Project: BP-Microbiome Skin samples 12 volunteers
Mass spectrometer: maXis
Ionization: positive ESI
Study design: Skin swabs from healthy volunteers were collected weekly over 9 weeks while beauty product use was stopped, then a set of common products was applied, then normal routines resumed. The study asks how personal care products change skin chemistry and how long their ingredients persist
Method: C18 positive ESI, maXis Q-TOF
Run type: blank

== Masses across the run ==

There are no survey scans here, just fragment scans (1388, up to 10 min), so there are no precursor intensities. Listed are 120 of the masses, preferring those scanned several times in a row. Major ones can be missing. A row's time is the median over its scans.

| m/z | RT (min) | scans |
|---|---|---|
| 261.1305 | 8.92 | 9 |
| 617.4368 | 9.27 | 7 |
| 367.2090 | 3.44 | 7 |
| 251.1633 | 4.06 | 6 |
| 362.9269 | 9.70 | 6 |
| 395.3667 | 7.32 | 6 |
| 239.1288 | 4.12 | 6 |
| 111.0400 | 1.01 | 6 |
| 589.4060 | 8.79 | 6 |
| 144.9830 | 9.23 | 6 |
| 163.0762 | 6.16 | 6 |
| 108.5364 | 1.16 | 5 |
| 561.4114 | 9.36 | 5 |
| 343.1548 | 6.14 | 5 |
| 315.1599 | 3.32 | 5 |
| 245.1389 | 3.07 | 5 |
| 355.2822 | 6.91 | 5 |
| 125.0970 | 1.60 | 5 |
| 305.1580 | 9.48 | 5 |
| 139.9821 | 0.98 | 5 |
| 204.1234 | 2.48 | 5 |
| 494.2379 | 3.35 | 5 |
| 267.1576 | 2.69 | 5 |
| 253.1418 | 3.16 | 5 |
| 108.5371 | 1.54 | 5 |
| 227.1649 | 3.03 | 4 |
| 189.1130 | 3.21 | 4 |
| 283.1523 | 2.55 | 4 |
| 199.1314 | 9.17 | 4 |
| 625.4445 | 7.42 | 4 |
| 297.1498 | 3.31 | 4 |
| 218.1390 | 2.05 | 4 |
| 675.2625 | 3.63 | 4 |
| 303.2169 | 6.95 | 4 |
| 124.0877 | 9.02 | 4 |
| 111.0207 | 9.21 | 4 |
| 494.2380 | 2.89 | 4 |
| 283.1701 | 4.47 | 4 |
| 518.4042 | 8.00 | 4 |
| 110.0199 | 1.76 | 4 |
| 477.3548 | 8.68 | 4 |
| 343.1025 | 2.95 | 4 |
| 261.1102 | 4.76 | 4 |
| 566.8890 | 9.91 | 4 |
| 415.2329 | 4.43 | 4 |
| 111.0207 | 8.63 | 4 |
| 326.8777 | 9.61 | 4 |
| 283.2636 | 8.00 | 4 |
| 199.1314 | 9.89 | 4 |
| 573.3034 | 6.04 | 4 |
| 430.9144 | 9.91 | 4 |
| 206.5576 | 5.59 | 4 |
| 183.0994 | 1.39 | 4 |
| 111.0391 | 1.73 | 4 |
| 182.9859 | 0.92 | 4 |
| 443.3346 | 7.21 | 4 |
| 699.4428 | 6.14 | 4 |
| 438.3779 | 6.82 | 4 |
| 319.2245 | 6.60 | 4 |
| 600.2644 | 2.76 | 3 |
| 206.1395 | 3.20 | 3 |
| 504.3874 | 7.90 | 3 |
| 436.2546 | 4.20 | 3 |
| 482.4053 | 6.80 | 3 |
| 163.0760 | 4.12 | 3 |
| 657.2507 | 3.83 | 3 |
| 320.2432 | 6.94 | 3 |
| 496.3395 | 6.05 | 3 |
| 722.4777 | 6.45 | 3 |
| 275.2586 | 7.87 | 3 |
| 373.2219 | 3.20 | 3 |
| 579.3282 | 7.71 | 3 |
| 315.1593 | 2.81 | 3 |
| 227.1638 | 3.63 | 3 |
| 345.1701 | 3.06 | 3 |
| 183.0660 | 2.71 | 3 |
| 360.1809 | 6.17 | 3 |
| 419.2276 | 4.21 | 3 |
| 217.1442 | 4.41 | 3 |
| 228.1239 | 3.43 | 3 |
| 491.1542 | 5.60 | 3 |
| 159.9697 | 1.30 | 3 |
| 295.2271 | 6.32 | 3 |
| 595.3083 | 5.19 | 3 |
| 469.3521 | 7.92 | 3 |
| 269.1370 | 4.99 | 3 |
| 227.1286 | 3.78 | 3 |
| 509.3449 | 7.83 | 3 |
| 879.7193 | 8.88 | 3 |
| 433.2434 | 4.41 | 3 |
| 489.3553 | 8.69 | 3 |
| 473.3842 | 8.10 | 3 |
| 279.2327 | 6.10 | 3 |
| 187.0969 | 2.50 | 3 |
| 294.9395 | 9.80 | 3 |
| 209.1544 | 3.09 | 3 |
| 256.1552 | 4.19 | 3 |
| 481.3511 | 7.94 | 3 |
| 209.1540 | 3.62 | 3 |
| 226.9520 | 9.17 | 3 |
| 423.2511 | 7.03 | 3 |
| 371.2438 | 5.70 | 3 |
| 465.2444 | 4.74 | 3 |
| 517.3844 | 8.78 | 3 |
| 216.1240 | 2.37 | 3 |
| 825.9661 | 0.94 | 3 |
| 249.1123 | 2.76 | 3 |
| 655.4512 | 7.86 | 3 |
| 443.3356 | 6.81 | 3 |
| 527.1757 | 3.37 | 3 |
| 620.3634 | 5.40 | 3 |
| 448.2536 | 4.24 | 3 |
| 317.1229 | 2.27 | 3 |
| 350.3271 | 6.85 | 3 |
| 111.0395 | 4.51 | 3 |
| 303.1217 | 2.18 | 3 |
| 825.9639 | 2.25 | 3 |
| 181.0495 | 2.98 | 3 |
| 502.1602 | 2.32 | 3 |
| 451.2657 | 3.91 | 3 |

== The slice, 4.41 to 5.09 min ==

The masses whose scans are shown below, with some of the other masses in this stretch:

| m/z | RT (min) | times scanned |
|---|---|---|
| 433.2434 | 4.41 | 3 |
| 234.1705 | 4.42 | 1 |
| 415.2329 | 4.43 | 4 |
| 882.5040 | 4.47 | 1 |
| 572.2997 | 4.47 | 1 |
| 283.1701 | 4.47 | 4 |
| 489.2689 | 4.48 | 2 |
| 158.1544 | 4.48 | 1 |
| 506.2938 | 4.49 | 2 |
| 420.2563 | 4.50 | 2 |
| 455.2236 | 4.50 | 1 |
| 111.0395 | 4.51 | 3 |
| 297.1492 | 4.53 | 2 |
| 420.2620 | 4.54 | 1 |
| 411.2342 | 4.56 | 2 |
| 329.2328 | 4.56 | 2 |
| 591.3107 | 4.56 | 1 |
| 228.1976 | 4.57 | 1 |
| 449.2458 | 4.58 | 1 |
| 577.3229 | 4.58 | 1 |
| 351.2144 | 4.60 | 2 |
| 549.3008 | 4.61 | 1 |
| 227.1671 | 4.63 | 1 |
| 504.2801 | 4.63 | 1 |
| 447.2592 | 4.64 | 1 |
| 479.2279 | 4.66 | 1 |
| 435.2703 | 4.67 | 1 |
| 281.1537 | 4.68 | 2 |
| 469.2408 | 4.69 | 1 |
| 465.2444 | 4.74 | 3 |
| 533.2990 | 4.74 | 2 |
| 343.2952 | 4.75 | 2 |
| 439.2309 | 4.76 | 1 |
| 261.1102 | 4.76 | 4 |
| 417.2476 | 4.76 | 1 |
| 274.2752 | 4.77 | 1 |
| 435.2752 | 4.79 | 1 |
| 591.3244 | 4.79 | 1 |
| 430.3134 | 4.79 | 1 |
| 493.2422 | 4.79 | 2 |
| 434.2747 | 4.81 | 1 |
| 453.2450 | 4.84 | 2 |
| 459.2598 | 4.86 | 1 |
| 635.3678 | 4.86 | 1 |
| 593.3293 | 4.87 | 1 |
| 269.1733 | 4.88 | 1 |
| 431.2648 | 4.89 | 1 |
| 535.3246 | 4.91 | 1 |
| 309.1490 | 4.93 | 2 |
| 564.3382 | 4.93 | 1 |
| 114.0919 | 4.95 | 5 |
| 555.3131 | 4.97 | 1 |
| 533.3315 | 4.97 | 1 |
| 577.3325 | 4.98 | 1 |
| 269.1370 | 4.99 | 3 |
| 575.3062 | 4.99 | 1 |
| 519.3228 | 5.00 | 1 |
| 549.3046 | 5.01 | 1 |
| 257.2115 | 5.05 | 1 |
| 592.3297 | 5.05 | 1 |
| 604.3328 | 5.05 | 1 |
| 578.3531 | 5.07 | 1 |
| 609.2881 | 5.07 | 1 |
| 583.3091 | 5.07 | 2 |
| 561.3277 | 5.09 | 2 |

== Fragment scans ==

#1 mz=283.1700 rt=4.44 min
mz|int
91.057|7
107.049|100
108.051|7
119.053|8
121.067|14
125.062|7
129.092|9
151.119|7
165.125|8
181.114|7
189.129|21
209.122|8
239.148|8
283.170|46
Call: Likely formula C19H22O2 ([M+H]+, ion C19H23O2+).
Peak assignments:
107.049 = C7H7O+
129.092 = C7H13O2+
283.170 = C19H23O2+ precursor

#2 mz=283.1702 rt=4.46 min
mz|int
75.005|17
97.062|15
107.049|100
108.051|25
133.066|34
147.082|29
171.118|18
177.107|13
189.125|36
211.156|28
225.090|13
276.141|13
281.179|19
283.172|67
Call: Likely formula C19H22O2 ([M+H]+, ion C19H23O2+).

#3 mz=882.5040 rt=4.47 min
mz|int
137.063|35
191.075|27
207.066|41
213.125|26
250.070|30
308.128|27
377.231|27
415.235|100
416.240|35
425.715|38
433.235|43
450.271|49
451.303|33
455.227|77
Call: Tentative composition C42H76NO18+.
Peak assignments:
207.066 = C11H11O4+
213.125 = C15H17O+
250.070 = C12H12NO5+
308.128 = C19H18NO3+
377.231 = C22H33O5+
433.235 = C28H33O4+
450.271 = C21H40NO9+
455.227 = C23H35O9+

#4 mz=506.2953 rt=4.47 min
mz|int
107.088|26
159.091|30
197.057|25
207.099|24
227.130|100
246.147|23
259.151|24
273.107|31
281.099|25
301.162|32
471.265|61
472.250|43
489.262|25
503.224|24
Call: Not annotated.

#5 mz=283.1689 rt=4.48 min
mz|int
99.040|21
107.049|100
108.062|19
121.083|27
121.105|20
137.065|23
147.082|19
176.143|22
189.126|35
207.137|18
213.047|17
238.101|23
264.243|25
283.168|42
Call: Tentative composition C19H23O2+. Much of the strong signal is not assigned to this ion.

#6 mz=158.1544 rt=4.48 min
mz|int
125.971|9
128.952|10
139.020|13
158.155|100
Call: Composition C9H20NO+; not identified further. This scan alone may not settle the call.

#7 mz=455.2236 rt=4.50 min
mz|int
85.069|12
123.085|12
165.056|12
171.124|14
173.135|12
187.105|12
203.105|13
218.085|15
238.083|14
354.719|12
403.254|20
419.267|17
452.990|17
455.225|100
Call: Tentative composition C21H36NaO9+. This ion alone may not settle the call. Much of the strong signal is not assigned to this ion.

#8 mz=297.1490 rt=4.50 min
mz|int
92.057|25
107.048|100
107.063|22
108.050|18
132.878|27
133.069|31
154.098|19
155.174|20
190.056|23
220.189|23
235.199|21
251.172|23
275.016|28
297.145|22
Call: Tentative composition C19H21O3+. Much of the strong signal is not assigned to this ion.

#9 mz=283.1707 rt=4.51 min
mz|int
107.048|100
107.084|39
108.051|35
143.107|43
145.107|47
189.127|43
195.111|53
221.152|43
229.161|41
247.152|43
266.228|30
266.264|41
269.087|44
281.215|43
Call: Tentative composition C19H23O2+. This scan alone may not settle the call.

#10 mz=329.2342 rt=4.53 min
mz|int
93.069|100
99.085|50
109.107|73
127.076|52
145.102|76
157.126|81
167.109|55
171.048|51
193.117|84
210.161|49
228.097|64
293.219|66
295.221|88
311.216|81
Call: Tentative composition C18H33O5+. This scan alone may not settle the call. Much of the strong signal is not assigned to this ion.

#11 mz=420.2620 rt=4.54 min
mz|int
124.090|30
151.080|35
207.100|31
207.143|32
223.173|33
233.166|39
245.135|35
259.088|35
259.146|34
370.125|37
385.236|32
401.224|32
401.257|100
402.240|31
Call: Unassigned.

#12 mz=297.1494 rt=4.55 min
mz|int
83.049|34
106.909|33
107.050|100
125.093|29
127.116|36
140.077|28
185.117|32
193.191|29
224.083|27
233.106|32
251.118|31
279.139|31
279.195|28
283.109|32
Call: Tentative composition C19H21O3+. Much of the strong signal is not assigned to this ion.

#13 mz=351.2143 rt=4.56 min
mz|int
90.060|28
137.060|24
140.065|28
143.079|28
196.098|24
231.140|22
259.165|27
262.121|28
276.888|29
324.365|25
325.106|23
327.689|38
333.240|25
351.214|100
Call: Tentative composition C18H32NaO5+. This ion alone may not settle the call. Much of the strong signal is not assigned to this ion.

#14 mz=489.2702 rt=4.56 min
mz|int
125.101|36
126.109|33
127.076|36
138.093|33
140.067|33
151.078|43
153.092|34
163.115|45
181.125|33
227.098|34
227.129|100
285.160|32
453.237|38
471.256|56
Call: Mass differences fit H2O to 471.256.

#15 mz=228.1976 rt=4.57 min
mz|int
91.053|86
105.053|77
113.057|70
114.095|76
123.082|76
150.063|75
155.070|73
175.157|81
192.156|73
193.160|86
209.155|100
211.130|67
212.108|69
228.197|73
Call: Tentative composition C13H26NO2+. This scan alone may not settle the call. Much of the strong signal is not assigned to this ion.

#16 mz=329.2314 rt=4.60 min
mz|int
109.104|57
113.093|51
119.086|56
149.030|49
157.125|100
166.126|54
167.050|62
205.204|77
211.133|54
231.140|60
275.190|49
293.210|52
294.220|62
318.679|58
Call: Tentative composition C18H33O5+. This scan alone may not settle the call. Much of the strong signal is not assigned to this ion.

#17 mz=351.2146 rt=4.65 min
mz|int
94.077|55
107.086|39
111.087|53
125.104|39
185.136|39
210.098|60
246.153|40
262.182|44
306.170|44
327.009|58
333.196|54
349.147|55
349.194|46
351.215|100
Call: Tentative composition C18H32NaO5+. This ion alone may not settle the call. Much of the strong signal is not assigned to this ion.

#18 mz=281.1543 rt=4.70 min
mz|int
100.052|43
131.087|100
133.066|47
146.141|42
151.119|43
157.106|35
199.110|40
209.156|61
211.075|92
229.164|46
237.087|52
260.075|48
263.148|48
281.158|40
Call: Tentative composition C19H21O2+. This scan alone may not settle the call.

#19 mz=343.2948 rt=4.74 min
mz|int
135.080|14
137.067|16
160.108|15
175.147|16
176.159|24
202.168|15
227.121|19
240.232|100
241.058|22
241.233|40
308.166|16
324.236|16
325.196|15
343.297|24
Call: Tentative composition C19H39N2O3+. Much of the strong signal is not assigned to this ion.

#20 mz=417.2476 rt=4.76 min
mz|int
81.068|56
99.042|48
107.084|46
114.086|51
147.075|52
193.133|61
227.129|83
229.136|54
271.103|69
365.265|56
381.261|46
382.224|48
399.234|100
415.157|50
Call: Mass differences fit H2O to 399.234. By mass alone: 147.075 C5H11N2O3+.

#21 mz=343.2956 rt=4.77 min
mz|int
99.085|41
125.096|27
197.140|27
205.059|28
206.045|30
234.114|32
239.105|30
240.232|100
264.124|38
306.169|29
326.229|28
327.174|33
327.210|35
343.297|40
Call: Tentative composition C19H39N2O3+. Much of the strong signal is not assigned to this ion.

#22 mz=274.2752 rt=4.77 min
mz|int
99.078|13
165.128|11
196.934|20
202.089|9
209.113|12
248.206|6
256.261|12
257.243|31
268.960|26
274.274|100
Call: Tentative composition C16H36NO2+.

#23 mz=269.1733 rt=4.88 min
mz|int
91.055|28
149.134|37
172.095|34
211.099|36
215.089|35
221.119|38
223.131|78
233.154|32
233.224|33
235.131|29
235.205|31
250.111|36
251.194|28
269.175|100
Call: Mass differences fit C2H6O to 223.131. By mass alone: 91.055 C7H7+. Possible markers: 91.055 (benzyl or tropylium).

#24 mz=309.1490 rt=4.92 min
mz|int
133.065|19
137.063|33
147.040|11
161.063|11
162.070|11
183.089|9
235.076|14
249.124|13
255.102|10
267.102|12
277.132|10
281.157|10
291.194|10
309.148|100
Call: Tentative composition C20H21O3+. This scan alone may not settle the call.

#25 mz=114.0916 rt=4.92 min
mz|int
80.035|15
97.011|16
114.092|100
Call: Tentative composition C6H12NO+. This scan alone may not settle the call.

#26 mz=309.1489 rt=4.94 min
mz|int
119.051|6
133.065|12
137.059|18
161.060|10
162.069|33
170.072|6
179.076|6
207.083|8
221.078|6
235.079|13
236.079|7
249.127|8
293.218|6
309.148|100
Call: Tentative composition C20H21O3+.

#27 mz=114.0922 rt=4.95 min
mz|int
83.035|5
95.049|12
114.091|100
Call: Composition C6H12NO+; not identified further. This scan alone may not settle the call.

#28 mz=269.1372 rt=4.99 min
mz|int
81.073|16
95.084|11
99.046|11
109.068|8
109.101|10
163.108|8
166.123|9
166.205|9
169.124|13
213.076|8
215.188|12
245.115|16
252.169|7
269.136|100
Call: Mass differences fit C4H8 to 213.076. By mass alone: 109.101 C8H13+.

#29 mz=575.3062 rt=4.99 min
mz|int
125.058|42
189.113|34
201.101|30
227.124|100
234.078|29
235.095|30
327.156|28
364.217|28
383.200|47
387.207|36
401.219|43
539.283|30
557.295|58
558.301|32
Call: Tentative composition C28H47O12+. This spectrum alone may not be enough to confirm it. Much of the strong signal is not assigned to this ion.

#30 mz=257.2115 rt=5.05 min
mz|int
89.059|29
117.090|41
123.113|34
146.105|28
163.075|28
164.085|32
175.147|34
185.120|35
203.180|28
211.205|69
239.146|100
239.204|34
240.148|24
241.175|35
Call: Tentative composition C15H29O3+. Much of the strong signal is not assigned to this ion.

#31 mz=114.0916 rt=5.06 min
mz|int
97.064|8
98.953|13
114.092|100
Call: Composition C6H12NO+; not identified further. This scan alone may not settle the call.

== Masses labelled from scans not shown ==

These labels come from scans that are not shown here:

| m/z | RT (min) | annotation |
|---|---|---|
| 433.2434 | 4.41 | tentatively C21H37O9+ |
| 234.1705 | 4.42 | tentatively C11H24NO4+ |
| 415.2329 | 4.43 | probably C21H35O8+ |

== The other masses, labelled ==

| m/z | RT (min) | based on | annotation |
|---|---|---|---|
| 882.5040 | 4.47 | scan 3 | tentatively C42H76NO18+ |
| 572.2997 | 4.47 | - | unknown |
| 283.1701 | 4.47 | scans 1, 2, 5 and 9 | probably C19H22O2 [M+H]+ |
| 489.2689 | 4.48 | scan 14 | unknown |
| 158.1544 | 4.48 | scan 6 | probably C9H20NO+ |
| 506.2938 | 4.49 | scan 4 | unknown |
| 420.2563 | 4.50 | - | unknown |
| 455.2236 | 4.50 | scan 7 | tentatively C21H36NaO9+ (the spectrum may be mixed) |
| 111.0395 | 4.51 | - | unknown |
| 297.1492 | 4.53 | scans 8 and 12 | tentatively C19H21O3+ (the spectrum may be mixed) |
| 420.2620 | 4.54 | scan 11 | unknown |
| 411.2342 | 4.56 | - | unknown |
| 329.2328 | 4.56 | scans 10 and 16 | tentatively C18H33O5+ (the spectrum may be mixed) |
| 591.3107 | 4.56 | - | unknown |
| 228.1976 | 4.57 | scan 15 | tentatively C13H26NO2+ (the spectrum may be mixed) |
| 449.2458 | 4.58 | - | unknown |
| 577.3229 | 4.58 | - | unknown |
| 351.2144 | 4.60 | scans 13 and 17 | tentatively C18H32NaO5+ (the spectrum may be mixed) |
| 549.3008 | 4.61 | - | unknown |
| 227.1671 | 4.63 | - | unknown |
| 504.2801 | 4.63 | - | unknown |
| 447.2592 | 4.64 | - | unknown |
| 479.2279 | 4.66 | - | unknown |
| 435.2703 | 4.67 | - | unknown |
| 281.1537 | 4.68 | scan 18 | tentatively C19H21O2+ |
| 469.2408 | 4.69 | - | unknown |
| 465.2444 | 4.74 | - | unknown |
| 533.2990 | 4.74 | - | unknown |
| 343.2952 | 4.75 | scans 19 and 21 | tentatively C19H39N2O3+ (the spectrum may be mixed) |
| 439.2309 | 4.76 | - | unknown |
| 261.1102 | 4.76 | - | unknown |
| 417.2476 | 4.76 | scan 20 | unknown |
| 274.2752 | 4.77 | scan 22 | tentatively C16H36NO2+ |
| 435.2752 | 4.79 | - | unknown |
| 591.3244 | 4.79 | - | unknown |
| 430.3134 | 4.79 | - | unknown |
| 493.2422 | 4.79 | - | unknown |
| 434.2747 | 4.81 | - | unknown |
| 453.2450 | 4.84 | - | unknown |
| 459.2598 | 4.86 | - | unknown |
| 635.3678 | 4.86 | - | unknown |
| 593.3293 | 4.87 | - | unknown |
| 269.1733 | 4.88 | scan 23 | unknown |
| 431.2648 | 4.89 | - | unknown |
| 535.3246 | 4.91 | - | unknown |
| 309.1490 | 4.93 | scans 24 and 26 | tentatively C20H21O3+ |
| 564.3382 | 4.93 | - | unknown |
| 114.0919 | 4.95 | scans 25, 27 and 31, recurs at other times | tentatively C6H12NO+ (perhaps background, or a peak's tail) |
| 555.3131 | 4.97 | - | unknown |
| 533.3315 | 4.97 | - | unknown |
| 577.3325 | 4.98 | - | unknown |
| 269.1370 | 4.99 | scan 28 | unknown |
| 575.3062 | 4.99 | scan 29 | tentatively C28H47O12+ (the spectrum may be mixed) |
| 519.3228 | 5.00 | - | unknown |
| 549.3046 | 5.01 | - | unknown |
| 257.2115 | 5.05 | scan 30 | tentatively C15H29O3+ (the spectrum may be mixed) |
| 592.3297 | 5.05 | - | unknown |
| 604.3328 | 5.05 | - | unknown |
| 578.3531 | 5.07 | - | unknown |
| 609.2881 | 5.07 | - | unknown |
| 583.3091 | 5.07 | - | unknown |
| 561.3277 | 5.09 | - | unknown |